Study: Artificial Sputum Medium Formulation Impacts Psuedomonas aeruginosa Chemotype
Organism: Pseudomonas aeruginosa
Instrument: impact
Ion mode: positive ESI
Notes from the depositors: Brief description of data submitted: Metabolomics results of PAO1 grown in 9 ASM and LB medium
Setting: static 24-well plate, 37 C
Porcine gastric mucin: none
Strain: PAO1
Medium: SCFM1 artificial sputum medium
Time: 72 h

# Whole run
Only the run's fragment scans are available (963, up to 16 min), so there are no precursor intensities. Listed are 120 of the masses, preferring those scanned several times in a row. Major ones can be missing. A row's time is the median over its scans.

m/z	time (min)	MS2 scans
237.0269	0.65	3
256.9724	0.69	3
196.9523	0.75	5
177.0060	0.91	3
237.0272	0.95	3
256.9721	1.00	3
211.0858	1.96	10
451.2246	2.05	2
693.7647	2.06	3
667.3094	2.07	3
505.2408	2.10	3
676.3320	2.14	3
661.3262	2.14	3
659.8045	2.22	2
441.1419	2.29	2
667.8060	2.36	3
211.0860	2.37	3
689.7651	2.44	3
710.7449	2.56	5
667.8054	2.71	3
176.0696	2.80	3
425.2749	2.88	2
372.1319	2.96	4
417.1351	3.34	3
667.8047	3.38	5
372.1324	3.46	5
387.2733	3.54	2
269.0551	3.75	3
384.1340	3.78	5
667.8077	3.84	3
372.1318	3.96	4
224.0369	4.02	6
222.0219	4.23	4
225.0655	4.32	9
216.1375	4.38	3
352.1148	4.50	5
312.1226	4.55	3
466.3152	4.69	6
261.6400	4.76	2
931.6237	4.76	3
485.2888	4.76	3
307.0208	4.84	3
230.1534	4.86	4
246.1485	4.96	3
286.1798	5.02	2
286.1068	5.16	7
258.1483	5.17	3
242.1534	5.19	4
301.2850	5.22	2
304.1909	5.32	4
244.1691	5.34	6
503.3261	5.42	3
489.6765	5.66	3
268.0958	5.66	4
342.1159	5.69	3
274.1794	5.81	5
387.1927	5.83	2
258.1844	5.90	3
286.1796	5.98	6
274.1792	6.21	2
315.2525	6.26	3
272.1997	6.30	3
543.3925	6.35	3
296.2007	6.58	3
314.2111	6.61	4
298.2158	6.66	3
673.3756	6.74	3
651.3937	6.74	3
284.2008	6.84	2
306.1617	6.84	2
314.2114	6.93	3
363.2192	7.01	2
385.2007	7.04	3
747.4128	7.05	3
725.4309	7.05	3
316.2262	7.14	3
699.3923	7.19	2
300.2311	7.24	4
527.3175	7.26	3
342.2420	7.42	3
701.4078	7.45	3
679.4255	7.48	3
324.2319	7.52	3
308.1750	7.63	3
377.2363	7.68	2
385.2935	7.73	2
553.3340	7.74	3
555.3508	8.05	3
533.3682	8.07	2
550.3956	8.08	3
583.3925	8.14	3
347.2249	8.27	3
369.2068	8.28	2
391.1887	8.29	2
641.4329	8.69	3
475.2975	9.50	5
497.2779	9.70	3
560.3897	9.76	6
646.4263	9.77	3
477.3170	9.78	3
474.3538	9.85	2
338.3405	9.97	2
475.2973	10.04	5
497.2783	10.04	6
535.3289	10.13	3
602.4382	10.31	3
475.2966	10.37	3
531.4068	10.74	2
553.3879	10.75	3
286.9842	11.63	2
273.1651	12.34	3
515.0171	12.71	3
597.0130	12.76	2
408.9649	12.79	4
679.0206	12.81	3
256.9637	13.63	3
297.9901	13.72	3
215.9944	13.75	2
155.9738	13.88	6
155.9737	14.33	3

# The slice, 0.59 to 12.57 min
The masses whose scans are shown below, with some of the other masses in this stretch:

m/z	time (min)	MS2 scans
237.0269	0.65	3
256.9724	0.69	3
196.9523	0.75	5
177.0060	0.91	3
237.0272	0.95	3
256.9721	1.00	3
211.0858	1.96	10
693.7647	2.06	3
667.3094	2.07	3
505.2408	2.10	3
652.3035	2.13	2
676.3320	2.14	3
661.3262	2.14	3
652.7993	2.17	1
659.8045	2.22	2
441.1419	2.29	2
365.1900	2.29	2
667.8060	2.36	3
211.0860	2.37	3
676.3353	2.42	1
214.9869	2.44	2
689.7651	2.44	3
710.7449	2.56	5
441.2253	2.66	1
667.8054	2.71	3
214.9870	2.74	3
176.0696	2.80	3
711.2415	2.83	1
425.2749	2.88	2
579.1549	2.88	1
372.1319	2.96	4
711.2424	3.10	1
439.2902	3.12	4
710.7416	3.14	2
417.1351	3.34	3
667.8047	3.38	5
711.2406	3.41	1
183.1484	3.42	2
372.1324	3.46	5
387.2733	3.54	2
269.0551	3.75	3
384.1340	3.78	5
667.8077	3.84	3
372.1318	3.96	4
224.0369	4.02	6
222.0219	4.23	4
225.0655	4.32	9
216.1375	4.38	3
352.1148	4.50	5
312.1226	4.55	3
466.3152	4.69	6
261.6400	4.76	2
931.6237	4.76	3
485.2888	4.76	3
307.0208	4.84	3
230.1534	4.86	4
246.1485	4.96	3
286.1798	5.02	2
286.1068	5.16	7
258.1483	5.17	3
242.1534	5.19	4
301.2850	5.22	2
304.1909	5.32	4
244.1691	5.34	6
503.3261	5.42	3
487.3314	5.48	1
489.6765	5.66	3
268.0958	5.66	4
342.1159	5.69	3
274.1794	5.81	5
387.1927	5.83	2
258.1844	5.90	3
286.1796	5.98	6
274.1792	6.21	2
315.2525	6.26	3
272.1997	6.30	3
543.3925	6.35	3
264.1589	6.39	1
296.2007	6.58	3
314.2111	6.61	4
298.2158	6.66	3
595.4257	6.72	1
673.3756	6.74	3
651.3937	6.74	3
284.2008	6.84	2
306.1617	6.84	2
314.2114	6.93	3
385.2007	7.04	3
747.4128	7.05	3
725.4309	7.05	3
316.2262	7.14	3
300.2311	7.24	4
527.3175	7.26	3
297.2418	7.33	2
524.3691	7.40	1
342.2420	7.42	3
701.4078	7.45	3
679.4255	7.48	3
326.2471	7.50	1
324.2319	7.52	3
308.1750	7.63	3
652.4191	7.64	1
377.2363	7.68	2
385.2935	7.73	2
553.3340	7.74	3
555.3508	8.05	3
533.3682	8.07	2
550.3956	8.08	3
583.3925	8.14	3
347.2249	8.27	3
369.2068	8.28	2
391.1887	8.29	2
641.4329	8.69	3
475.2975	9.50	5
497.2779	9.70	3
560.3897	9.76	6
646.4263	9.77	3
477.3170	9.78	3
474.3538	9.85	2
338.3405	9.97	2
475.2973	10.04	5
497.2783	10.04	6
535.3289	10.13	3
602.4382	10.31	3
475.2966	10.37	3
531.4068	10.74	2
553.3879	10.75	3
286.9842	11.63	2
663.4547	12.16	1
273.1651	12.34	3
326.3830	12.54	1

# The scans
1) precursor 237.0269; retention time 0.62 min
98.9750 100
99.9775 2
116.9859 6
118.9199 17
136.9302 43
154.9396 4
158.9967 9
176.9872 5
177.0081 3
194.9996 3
Likely inorganic or metal-containing ion.

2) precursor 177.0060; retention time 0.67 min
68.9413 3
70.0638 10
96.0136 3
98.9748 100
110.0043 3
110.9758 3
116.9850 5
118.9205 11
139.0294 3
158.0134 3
Ranked ion formulas (unconfirmed): C5H6ClN2O3+, score 0.19.

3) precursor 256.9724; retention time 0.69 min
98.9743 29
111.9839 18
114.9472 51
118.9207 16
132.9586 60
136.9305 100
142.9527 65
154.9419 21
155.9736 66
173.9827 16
Likely inorganic or metal-containing ion.

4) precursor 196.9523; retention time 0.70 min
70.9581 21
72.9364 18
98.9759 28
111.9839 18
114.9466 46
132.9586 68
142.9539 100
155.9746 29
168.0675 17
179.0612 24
Likely inorganic or metal-containing ion.

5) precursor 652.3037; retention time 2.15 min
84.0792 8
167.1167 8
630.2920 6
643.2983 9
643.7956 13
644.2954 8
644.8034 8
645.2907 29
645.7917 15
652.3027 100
Fragments with one fitting formula: 84.0792 C5H10N+.

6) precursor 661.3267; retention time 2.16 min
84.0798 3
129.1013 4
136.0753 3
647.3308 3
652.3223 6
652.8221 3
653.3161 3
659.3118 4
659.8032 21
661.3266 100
Fragments with one fitting formula: 84.0798 C5H10N+.

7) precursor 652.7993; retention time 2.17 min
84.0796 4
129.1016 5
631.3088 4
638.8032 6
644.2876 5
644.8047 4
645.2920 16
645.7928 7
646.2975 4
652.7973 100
Fragments with one fitting formula: 84.0796 C5H10N+.

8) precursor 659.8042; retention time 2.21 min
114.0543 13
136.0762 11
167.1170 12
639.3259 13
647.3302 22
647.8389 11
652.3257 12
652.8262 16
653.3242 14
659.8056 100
Fragments with one fitting formula: 136.0762 C8H10NO+, 114.0543 C5H8NO2+.

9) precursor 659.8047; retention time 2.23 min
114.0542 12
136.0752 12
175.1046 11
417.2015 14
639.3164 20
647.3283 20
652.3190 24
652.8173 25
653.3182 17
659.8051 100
Fragments with one fitting formula: 114.0542 C5H8NO2+.

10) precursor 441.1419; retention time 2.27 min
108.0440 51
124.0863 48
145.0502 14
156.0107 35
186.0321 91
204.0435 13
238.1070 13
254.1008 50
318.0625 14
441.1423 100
[M+H]+ of C18H24N4O7S, probably Cc1cc(C)nc(NS(=O)(=O)c2ccc(NC3OC(CO)C(O)C(O)C3O)cc2)n1.
Annotated peaks: 441.1423 = precursor; 318.0625 = C12H16NO7S+; 254.1008 = C12H16NO5+; 238.1070 = C12H16NO4+; 156.0107 = C6H6NO2S+; 145.0502 = C7H5N4+; 124.0863 = C6H10N3+; 108.0440 = C6H6NO+
Ranked candidates for C18H24N4O7S [M+H]+: Cc1cc(C)nc(NS(=O)(=O)c2ccc(NC3OC(CO)C(O)C(O)C3O)cc2)n1, p=0.75; something else, p=0.25

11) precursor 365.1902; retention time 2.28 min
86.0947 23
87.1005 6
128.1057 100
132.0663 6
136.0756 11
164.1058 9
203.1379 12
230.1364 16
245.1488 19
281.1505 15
Ranked ion formulas (unconfirmed): C15H29N2O8+, score 0.20. Mass differences fit C6H10O5 to 203.1379. Fragments with one fitting formula: 136.0756 C8H10NO+.

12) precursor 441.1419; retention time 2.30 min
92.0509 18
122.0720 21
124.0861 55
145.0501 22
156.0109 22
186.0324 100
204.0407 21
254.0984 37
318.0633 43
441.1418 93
[M+H]+ of C18H24N4O7S, probably Cc1cc(C)nc(NS(=O)(=O)c2ccc(NC3OC(CO)C(O)C(O)C3O)cc2)n1.
Annotated peaks: 441.1418 = precursor; 318.0633 = C12H16NO7S+; 156.0109 = C6H6NO2S+; 145.0501 = C7H5N4+; 124.0861 = C6H10N3+; 122.0720 = C8H10O+•
Ranked candidates for C18H24N4O7S [M+H]+: Cc1cc(C)nc(NS(=O)(=O)c2ccc(NC3OC(CO)C(O)C(O)C3O)cc2)n1, p=0.73; something else, p=0.27

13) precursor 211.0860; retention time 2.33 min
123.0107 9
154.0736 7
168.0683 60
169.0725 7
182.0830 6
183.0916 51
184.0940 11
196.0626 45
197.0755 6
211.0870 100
Ion C13H11N2O+, likely [M+H]+ of C13H10N2O; structure open. A better scan would help confirm this.
Annotated peaks: 211.0870 = precursor; 196.0626 = C12H8N2O+•; 183.0916 = C12H11N2+ loss of CO; 182.0830 = C12H10N2+•; 168.0683 = C11H8N2+•
Ranked candidates: Pyocyanin, C[n+]1c2ccccc2nc2c([O-])cccc21 as [M+H]+, p=0.35; 1-Methoxyphenazine, COc1cccc2nc3ccccc3nc12 as [M+H]+, p=0.05; C[n+]1c2ccccc2nc2cc(O)ccc21 as [M]+, p=0.04; something else, p=0.56

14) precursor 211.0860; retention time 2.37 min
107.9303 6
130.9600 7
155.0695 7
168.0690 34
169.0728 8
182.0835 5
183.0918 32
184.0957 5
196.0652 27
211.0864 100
The ion is C13H11N2O+. A better scan would help confirm this.

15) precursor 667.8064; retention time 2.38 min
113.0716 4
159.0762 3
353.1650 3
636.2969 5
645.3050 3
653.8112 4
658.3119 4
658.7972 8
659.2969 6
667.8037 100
Fragments with one fitting formula: 113.0716 C5H9N2O+.

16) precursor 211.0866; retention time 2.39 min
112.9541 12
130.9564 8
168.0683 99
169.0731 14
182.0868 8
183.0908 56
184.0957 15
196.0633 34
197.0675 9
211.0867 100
Ion C13H11N2O+, likely [M+H]+ of C13H10N2O; structure open. A better scan would help confirm this.
Annotated peaks: 211.0867 = precursor; 196.0633 = C12H8N2O+•; 183.0908 = C12H11N2+ loss of CO; 168.0683 = C11H8N2+•
Ranked candidates: Pyocyanin, C[n+]1c2ccccc2nc2c([O-])cccc21 as [M+H]+, p=0.25; C[n+]1c2ccccc2nc2cc(O)ccc21 as [M]+, p=0.03; something else, p=0.72

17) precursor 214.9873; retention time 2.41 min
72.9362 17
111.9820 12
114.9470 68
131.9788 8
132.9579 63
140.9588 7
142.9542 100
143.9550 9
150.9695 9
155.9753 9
Likely inorganic or metal-containing ion.

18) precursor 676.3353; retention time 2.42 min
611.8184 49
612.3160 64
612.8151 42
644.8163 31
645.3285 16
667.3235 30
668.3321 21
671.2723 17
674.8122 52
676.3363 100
Mass differences fit CH2O2 + H2O to 612.3160.

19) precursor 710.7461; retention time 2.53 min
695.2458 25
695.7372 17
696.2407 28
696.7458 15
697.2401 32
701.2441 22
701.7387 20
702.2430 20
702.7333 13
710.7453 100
Unassigned.

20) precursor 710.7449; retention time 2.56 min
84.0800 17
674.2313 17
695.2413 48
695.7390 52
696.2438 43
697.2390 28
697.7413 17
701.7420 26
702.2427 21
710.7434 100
Fragments with one fitting formula: 84.0800 C5H10N+.

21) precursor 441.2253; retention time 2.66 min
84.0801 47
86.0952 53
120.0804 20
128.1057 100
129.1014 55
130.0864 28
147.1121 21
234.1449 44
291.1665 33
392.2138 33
Fragments with one fitting formula: 130.0864 C6H12NO2+, 120.0804 C8H10N+, 86.0952 C5H12N+, 84.0801 C5H10N+.

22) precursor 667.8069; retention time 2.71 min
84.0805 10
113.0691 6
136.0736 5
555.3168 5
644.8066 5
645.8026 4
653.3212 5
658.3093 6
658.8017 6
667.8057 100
Fragments with one fitting formula: 84.0805 C5H10N+.

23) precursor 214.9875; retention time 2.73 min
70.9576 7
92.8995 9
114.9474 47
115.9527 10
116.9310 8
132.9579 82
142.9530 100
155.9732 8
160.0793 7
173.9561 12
Likely inorganic or metal-containing ion.

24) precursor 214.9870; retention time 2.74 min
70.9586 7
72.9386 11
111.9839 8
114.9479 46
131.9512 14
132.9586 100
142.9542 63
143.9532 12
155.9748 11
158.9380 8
Likely inorganic or metal-containing ion.

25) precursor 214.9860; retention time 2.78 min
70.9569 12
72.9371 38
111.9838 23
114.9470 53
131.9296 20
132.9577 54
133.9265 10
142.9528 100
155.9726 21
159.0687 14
Likely inorganic or metal-containing ion.

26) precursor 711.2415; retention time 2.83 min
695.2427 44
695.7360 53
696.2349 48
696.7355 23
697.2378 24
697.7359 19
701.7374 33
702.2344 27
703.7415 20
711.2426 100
No annotation.

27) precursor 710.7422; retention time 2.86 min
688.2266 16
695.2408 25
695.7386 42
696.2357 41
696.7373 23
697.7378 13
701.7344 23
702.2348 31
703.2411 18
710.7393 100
Unknown.

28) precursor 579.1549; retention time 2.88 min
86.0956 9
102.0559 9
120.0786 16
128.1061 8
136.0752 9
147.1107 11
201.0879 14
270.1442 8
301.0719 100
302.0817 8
Fragments with one fitting formula: 86.0956 C5H12N+.

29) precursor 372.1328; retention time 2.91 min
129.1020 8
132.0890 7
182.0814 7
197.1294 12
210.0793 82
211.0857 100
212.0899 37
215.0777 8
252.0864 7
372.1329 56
Best ion formula, uncertain: C20H17F3N3O+. A better scan would help confirm this.

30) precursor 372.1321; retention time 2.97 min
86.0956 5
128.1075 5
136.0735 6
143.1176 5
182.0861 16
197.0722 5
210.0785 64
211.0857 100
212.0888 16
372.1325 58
[M+H]+ of C20H16F3N3O; best candidate, uncertain: O=C(Nc1cccc(C(F)(F)F)c1)c1ccccc1NCc1ccncc1. A better scan would help confirm this.
Annotated peaks: 372.1325 = precursor; 211.0857 = C13H11N2O+; 210.0785 = C13H10N2O+•; 86.0956 = C5H12N+
Ranked candidates for C20H16F3N3O [M+H]+: O=C(Nc1cccc(C(F)(F)F)c1)c1ccccc1NCc1ccncc1, p=0.54; something else, p=0.46

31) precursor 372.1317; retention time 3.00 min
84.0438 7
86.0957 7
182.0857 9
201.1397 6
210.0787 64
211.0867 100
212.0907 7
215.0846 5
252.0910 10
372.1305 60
[M+H]+ of C20H16F3N3O; best candidate, uncertain: O=C(Nc1cccc(C(F)(F)F)c1)c1ccccc1NCc1ccncc1. A better scan would help confirm this.
Annotated peaks: 372.1305 = precursor; 252.0910 = C15H11FN3+; 211.0867 = C13H11N2O+; 210.0787 = C13H10N2O+•; 86.0957 = C5H12N+; 84.0438 = C4H6NO+
Ranked candidates for C20H16F3N3O [M+H]+: O=C(Nc1cccc(C(F)(F)F)c1)c1ccccc1NCc1ccncc1, p=0.56; something else, p=0.44

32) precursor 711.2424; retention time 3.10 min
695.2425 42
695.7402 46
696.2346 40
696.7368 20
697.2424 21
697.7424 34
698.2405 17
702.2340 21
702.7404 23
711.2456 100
Unassigned.

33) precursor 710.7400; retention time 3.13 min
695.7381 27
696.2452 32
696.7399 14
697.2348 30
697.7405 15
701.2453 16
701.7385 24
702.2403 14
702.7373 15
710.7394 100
No confident match or formula.

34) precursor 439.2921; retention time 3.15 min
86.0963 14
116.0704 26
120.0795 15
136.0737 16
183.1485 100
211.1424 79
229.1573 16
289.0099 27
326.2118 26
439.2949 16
Ion C22H39N4O5+, likely [M+H]+ of C22H38N4O5; structure open. Class: Polypeptides. A better scan would help confirm this.
Annotated peaks: 326.2118 = C21H28NO2+; 229.1573 = C16H21O+; 211.1424 = C11H19N2O2+; 183.1485 = C10H19N2O+; 136.0737 = C6H8N4+•; 120.0795 = C8H10N+; 116.0704 = C5H10NO2+; 86.0963 = C5H12N+
Ranked candidates for C22H38N4O5 [M+H]+: CCC(C)C(N)C(=O)N1CCCC1C(=O)NC(CC(C)C)C(=O)N1CCCC1C(=O)O (in silico), p=0.06; CC(C)CC(N)C(=O)N1CCCC1C(=O)NC(CC(C)C)C(=O)N1CCCC1C(=O)O (in silico), p=0.05; CCC(C)C(NC(=O)C1CCCN1C(=O)C(N)CC(C)C)C(=O)N1CCCC1C(=O)O (in silico), p=0.03; something else, p=0.86

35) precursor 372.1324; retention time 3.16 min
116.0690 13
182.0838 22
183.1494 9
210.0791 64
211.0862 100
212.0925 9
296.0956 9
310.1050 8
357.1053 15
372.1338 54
Ranked ion formulas (unconfirmed): C19H19FN3O4+, score 0.54. The first would be C19H18FN3O4 as [M+H]+. If C19H19FN3O4+: assigned ions: 310.1050 C18H16NO4+, 116.0690 C5H10NO2+.

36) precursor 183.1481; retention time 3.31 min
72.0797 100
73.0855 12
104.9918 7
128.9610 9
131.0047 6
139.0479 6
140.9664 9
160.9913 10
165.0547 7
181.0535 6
Ion C10H19N2O+, likely [M+H]+ of C10H18N2O; structure open. A better scan would help confirm this.
Annotated peaks: 72.0797 = C4H10N+

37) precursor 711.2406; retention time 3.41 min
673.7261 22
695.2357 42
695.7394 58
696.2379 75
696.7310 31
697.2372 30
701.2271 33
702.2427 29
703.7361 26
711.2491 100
No confident match or formula.

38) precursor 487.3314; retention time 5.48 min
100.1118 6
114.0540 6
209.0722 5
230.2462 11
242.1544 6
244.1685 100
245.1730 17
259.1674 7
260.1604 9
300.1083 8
The ion is C32H43N2O2+. A better scan would help confirm this.
Annotated peaks: 259.1674 = C17H23O2+; 244.1685 = C16H22NO+; 242.1544 = C16H20NO+; 230.2462 = C14H32NO+; 114.0540 = C5H8NO2+; 100.1118 = C6H14N+

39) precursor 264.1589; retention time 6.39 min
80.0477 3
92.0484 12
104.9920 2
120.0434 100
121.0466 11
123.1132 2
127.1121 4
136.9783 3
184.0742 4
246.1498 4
Ranked ion formulas (unconfirmed): C15H22NO3+, score 0.91. If C15H22NO3+: assigned ions: 120.0434 C7H6NO+, 92.0484 C6H6N+.

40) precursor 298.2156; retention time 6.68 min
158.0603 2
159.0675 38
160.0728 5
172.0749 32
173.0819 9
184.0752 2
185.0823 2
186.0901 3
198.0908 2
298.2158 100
C20H27NO, [M+H]+: c1ccc2c(=O)cc(CC=CCCCCCCCC)[nH]c2c1 or an isomer (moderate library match). Chain isomers are possible.
Annotated peaks: 298.2158 = precursor; 198.0908 = C13H12NO+; 186.0901 = C12H12NO+; 184.0752 = C12H10NO+; 173.0819 = C11H11NO+•; 172.0749 = C11H10NO+; 159.0675 = C10H9NO+•; 158.0603 = C10H8NO+

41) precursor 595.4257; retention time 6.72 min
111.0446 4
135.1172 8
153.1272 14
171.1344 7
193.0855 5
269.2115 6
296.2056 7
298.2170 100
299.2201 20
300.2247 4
Appears at about the same time as scan 40, and together they fit one molecule, C20H27NO, as [M+H]+ there and [2M+H]+ here. The ion is then C40H55N2O2+.
Annotated peaks: 298.2170 = C20H28NO+; 153.1272 = C10H17O+; 135.1172 = C10H15+

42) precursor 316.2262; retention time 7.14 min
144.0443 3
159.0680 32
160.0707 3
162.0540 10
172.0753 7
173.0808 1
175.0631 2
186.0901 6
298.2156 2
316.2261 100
Ion C20H30NO2+, likely [M+H]+ of C20H29NO2; structure open. Class: Quinolines and derivatives.
Annotated peaks: 316.2261 = precursor; 298.2156 = C20H28NO+ loss of H2O; 186.0901 = C12H12NO+; 172.0753 = C11H10NO+; 162.0540 = C9H8NO2+; 159.0680 = C10H9NO+•; 144.0443 = C9H6NO+
Ranked candidates for C20H29NO2 [M+H]+: CCCCCCCCCCCc1cc(O)c2ccccc2[n+]1[O-] (in silico), p=0.13; something else, p=0.87

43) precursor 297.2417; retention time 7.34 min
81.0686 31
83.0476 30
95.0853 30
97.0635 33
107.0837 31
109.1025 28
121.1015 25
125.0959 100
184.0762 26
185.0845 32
The ion is C18H33O3+.
Annotated peaks: 125.0959 = C8H13O+; 121.1015 = C9H13+; 97.0635 = C6H9O+; 95.0853 = C7H11+; 83.0476 = C5H7O+; 81.0686 = C6H9+

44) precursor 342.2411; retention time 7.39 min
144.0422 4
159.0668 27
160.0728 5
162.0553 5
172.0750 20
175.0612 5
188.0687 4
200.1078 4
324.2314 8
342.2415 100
Ion C22H32NO2+, likely [M+H]+ of C22H31NO2; structure open. Class: Quinolines and derivatives.
Annotated peaks: 342.2415 = precursor; 324.2314 = C22H30NO+ loss of H2O; 188.0687 = C11H10NO2+; 175.0612 = C10H9NO2+•; 172.0750 = C11H10NO+; 162.0553 = C9H8NO2+; 159.0668 = C10H9NO+•
Ranked candidates for C22H31NO2 [M+H]+: CCCCC=CCCCCCCCc1cc(O)c2ccccc2[n+]1[O-] (in silico), p=0.16; something else, p=0.84

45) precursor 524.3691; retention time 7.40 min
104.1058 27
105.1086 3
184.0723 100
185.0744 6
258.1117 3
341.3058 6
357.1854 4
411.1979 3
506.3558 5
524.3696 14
[M+H]+ of LPC 18:0, C26H54NO7P (rule-based lipid annotation).
Annotated peaks: 524.3696 = precursor; 506.3558 = C26H53NO6P+ loss of H2O; 184.0723 = C5H15NO4P+; 104.1058 = C5H14NO+

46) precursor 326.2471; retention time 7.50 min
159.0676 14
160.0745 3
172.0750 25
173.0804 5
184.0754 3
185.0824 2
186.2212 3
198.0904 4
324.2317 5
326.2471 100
Ion C22H32NO+, likely [M+H]+ of C22H31NO; structure open. Class: Quinolines and derivatives.
Annotated peaks: 326.2471 = precursor; 198.0904 = C13H12NO+; 184.0754 = C12H10NO+; 172.0750 = C11H10NO+; 160.0745 = C10H10NO+; 159.0676 = C10H9NO+•

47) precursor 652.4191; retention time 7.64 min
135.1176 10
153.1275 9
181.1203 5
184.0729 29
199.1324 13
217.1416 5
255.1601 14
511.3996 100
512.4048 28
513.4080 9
The ion is C32H63NO10P+. Class: Glycerophospholipids.
Annotated peaks: 511.3996 = C30H55O6+; 255.1601 = C17H21NO+•; 217.1416 = C11H21O4+; 199.1324 = C11H19O3+; 184.0729 = C5H15NO4P+; 181.1203 = C11H17O2+; 153.1275 = C10H17O+

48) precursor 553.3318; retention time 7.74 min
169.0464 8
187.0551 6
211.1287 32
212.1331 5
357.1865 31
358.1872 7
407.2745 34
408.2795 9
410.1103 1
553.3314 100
Ion C28H50NaO9+, likely [M+Na]+ of C28H50O9; structure open.
Annotated peaks: 553.3314 = precursor; 407.2745 = C22H40NaO5+; 211.1287 = C10H20NaO3+; 169.0464 = C6H10NaO4+
Ranked candidates for C28H50O9 [M+Na]+: CCCCCCC=CCC(CC(=O)OC(CCCCCCC)CC(=O)O)OC1OC(C)C(O)C(O)C1O, p=0.12; CCCCCCCC=CC(CC(=O)O)OC(=O)CC(CCCCCCC)OC1OC(C)C(O)C(O)C1O (in silico), p=0.11; something else, p=0.77

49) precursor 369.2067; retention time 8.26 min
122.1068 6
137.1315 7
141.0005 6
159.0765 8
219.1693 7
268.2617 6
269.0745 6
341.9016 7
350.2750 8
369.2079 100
Tentatively 3-(3-dodecoxy-3-oxopropyl)sulfanylpropanoic acid, CCCCCCCCCCCCOC(=O)CCSCCC(=O)O or a related isomer (C18H34O4S, [M+Na]+). This ion alone may not settle the call.
Annotated peaks: 369.2079 = precursor; 219.1693 = C13H24NaO+; 141.0005 = C6H5O2S+; 137.1315 = C10H17+

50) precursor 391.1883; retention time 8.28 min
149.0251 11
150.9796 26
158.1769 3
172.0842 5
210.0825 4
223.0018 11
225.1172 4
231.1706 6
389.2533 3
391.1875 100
Comes out with scan 49, and together they fit one molecule, C18H34O4S, as [M+Na]+ there and [M+2Na-H]+ here. Without that clue: Ranked ion formulas (unconfirmed): C17H31N2O6S+, score 0.11.

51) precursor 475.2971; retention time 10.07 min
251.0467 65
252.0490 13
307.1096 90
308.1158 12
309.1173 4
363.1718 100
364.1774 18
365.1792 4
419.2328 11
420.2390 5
Ion C28H44O4P+, likely [M+H]+ of C28H43O4P; structure open. Class: Organic phosphoric acids and derivatives.
Annotated peaks: 419.2328 = C24H36O4P+ loss of C4H8; 363.1718 = C20H28O4P+; 307.1096 = C16H20O4P+

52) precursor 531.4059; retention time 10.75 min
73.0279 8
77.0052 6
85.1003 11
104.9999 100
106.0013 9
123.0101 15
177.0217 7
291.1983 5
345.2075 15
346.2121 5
Ion C30H59O5S+, likely [M+H]+ of C30H58O5S; structure open. Class: Carboxylic acids and derivatives.
Annotated peaks: 345.2075 = C18H33O4S+; 291.1983 = C15H31O3S+; 177.0217 = C6H9O4S+; 123.0101 = C3H7O3S+; 104.9999 = C3H5O2S+; 85.1003 = C6H13+; 77.0052 = C2H5OS+; 73.0279 = C3H5O2+
Ranked candidates for C30H58O5S [M+H]+: Didodecyl 3,3'-sulphinylbispropionate, CCCCCCCCCCCCOC(=O)CC[S+]([O-])CCC(=O)OCCCCCCCCCCCC, p=0.44; CCCCCCCCCCCCOC(=O)CCSCCC(=O)OCCCCCCC(O)CCCCC, p=0.04; CCCCCCCCCCCCOC(=O)CCSCC(O)C(=O)OCCCCCCCCCCCC, p=0.03; CCCCCCCCCCCCOC(=O)CCSCCC(=O)OCCCCCCCCCCCCO (in silico), p=0.03; something else, p=0.46

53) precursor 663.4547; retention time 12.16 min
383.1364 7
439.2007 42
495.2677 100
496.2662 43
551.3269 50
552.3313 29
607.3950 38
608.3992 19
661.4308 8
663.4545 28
Neutral formula C42H63O4P ([M+H]+); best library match Tris(2,4-di-tert-butylphenyl)phosphate, SMILES CC(C)(C)c1ccc(OP(=O)(Oc2ccc(C(C)(C)C)cc2C(C)(C)C)Oc2ccc(C(C)(C)C)cc2C(C)(C)C)c(C(C)(C)C)c1. Belongs to Organic phosphoric acids and derivatives.
Annotated peaks: 663.4545 = precursor; 608.3992 = C38H57O4P+•; 552.3313 = C34H49O4P+•; 551.3269 = C34H48O4P+; 439.2007 = C26H32O4P+; 383.1364 = C22H24O4P+

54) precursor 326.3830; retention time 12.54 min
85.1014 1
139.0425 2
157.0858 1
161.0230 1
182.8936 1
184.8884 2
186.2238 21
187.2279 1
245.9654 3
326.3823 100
Fragments with one fitting formula: 85.1014 C6H13+.

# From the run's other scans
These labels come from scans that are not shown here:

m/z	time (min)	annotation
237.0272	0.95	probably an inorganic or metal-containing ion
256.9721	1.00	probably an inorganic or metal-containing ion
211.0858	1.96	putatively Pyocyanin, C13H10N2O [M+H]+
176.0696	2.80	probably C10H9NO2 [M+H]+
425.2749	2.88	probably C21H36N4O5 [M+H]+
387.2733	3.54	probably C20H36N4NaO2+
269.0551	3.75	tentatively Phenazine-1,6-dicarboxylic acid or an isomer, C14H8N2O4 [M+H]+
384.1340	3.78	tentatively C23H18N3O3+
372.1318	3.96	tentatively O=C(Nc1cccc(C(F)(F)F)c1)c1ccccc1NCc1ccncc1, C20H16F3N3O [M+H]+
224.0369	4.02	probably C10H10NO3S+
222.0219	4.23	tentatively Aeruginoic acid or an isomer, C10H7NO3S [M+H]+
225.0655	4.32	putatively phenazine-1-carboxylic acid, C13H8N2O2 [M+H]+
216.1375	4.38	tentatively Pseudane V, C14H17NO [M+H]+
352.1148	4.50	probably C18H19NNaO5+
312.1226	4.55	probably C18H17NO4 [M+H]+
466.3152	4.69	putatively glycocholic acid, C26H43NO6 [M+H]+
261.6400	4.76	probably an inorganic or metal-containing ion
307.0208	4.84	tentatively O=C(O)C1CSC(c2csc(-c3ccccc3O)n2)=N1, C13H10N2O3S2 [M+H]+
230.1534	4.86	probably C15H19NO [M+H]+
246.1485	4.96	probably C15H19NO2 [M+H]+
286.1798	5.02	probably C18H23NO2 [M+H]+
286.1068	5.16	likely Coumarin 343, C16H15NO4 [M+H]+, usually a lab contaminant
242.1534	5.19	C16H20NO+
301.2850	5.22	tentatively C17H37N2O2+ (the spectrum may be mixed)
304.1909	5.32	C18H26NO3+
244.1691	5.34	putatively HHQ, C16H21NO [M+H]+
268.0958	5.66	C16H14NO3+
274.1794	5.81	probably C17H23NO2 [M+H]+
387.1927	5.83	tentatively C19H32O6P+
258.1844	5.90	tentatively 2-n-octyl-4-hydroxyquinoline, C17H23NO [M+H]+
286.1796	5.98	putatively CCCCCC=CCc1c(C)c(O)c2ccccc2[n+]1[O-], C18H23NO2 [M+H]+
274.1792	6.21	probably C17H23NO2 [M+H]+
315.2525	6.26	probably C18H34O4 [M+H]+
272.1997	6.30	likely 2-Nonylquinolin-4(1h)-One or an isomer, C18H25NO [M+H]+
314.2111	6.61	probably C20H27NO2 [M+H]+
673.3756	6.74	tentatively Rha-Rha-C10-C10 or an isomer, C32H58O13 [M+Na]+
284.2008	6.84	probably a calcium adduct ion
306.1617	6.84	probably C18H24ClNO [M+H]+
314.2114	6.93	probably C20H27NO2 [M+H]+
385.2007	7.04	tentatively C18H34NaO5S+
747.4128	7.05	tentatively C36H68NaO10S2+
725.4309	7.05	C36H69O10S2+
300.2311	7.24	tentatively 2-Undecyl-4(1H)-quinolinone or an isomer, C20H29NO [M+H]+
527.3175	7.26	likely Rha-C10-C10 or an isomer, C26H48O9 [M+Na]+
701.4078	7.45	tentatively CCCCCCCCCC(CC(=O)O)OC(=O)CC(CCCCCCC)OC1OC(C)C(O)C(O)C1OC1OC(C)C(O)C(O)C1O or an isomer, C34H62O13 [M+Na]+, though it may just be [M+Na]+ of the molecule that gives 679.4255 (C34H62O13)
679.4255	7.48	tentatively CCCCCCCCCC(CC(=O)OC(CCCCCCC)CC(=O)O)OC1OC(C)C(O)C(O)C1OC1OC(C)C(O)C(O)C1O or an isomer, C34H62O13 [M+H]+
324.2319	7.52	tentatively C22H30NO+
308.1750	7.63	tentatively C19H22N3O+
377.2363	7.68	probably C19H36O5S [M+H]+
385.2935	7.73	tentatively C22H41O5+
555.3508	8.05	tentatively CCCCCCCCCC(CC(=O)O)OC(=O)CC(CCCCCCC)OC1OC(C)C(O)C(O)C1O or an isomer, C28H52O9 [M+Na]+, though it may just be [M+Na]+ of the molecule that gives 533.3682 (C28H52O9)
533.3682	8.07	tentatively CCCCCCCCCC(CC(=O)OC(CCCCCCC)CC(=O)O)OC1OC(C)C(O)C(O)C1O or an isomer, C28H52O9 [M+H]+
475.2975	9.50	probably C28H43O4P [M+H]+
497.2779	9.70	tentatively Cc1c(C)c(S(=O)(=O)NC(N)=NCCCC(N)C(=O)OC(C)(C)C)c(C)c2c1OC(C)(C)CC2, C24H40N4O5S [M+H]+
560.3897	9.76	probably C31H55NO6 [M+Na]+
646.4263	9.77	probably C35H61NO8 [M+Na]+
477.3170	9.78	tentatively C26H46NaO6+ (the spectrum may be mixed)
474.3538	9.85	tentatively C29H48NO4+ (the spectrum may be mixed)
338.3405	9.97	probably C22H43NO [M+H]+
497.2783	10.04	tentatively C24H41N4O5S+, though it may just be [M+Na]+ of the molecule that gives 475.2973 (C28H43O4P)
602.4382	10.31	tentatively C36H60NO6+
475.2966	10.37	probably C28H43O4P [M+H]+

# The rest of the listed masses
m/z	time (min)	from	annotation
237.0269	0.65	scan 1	probably an inorganic or metal-containing ion
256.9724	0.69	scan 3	probably an inorganic or metal-containing ion
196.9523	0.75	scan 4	probably an inorganic or metal-containing ion
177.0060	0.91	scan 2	unlabelled
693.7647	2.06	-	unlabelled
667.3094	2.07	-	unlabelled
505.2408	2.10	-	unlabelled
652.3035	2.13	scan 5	unlabelled
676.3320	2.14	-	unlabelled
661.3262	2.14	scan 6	unlabelled
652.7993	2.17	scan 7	unlabelled
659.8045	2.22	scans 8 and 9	unlabelled
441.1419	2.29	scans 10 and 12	likely Cc1cc(C)nc(NS(=O)(=O)c2ccc(NC3OC(CO)C(O)C(O)C3O)cc2)n1, C18H24N4O7S [M+H]+
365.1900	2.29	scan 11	unlabelled
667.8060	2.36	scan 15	unlabelled
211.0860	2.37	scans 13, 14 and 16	probably C13H10N2O [M+H]+
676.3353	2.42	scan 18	unlabelled
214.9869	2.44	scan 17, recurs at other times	probably an inorganic or metal-containing ion (perhaps background, or a peak's tail)
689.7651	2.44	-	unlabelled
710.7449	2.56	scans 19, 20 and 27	unlabelled
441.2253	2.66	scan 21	unlabelled
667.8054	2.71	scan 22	unlabelled
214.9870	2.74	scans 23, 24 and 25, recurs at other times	probably an inorganic or metal-containing ion (perhaps background, or a peak's tail)
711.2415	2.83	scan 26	unlabelled
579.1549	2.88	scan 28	unlabelled
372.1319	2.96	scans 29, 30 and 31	tentatively O=C(Nc1cccc(C(F)(F)F)c1)c1ccccc1NCc1ccncc1, C20H16F3N3O [M+H]+
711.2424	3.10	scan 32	unlabelled
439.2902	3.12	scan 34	probably C22H38N4O5 [M+H]+
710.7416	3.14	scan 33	unlabelled
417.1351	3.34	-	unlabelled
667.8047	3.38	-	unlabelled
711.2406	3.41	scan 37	unlabelled
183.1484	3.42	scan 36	probably C10H18N2O [M+H]+
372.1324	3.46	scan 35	unlabelled
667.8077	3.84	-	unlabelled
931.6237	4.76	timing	probably [2M+H]+ of the molecule that gives 466.3152 (putatively glycocholic acid)
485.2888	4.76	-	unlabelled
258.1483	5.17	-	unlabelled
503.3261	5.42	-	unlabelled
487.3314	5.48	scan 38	probably C32H43N2O2+
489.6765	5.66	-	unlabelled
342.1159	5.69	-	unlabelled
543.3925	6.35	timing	probably [2M+H]+ of the molecule that gives 272.1997 (likely 2-Nonylquinolin-4(1h)-One or an isomer)
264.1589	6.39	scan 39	unlabelled
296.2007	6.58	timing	probably [M+H-H2O]+ of the molecule that gives 314.2111 (C20H27NO2)
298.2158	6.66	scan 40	tentatively CCCCCCCCC=CCc1cc(=O)c2ccccc2[nH]1 or an isomer, C20H27NO [M+H]+
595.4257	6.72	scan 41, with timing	probably [2M+H]+ of the molecule that gives 298.2158 (tentatively CCCCCCCCC=CCc1cc(=O)c2ccccc2[nH]1 or an isomer)
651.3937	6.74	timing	probably [M+H]+ of the molecule that gives 673.3756 (tentatively Rha-Rha-C10-C10 or an isomer)
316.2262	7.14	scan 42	probably C20H29NO2 [M+H]+
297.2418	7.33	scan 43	C18H33O3+
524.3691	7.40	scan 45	LPC 18:0, C26H54NO7P [M+H]+
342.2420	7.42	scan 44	probably C22H31NO2 [M+H]+
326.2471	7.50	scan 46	probably C22H31NO [M+H]+
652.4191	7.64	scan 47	C32H63NO10P+
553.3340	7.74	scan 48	probably C28H50O9 [M+Na]+
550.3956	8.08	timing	probably [M+NH4]+ of the molecule that gives 533.3682 (C28H52O9)
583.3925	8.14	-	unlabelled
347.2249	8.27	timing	probably [M+H]+ of the molecule that gives 369.2068 (C18H34O4S), usually a lab contaminant
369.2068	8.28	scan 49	tentatively 3-(3-dodecoxy-3-oxopropyl)sulfanylpropanoic acid or an isomer, C18H34O4S [M+Na]+, usually a lab contaminant
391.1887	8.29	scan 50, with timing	probably [M+2Na-H]+ of the molecule that gives 369.2068 (C18H34O4S), usually a lab contaminant
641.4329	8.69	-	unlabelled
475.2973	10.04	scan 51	probably C28H43O4P [M+H]+
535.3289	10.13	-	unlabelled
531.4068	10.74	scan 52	probably C30H58O5S [M+H]+
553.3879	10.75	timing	probably [M+Na]+ of the molecule that gives 531.4068 (C30H58O5S)
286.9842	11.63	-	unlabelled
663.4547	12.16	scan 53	putatively Tris(2,4-di-tert-butylphenyl)phosphate, C42H63O4P [M+H]+, usually a lab contaminant
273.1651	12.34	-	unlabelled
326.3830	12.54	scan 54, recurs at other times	unlabelled (perhaps background, or a peak's tail)

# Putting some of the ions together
- At 4.69 min, 2 masses probably come from one molecule, putatively glycocholic acid (C26H43NO6): 466.3152 [M+H]+ and 931.6237 [2M+H]+.
- At 6.30 min, 2 masses probably come from one molecule, likely 2-Nonylquinolin-4(1h)-One or an isomer (C18H25NO): 272.1997 [M+H]+ and 543.3925 [2M+H]+.
- At 6.61 min, 2 masses probably come from one molecule, C20H27NO2: 314.2111 [M+H]+ and 296.2007 [M+H-H2O]+.
- At 6.66 min, 2 masses probably come from one molecule, tentatively CCCCCCCCC=CCc1cc(=O)c2ccccc2[nH]1 or an isomer (C20H27NO): 298.2158 [M+H]+ and 595.4257 [2M+H]+.
- At 6.74 min, 2 masses probably come from one molecule, tentatively Rha-Rha-C10-C10 or an isomer (C32H58O13): 673.3756 [M+Na]+ and 651.3937 [M+H]+.
- At 8.07 min, 2 masses probably come from one molecule, tentatively CCCCCCCCCC(CC(=O)OC(CCCCCCC)CC(=O)O)OC1OC(C)C(O)C(O)C1O or an isomer (C28H52O9): 533.3682 [M+H]+ and 550.3956 [M+NH4]+.
- At 8.28 min, 3 masses probably come from one molecule, tentatively 3-(3-dodecoxy-3-oxopropyl)sulfanylpropanoic acid or an isomer (C18H34O4S), usually a lab contaminant: 369.2068 [M+Na]+, 347.2249 [M+H]+ and 391.1887 [M+2Na-H]+.
- At 10.74 min, 2 masses probably come from one molecule, C30H58O5S: 531.4068 [M+H]+ and 553.3879 [M+Na]+.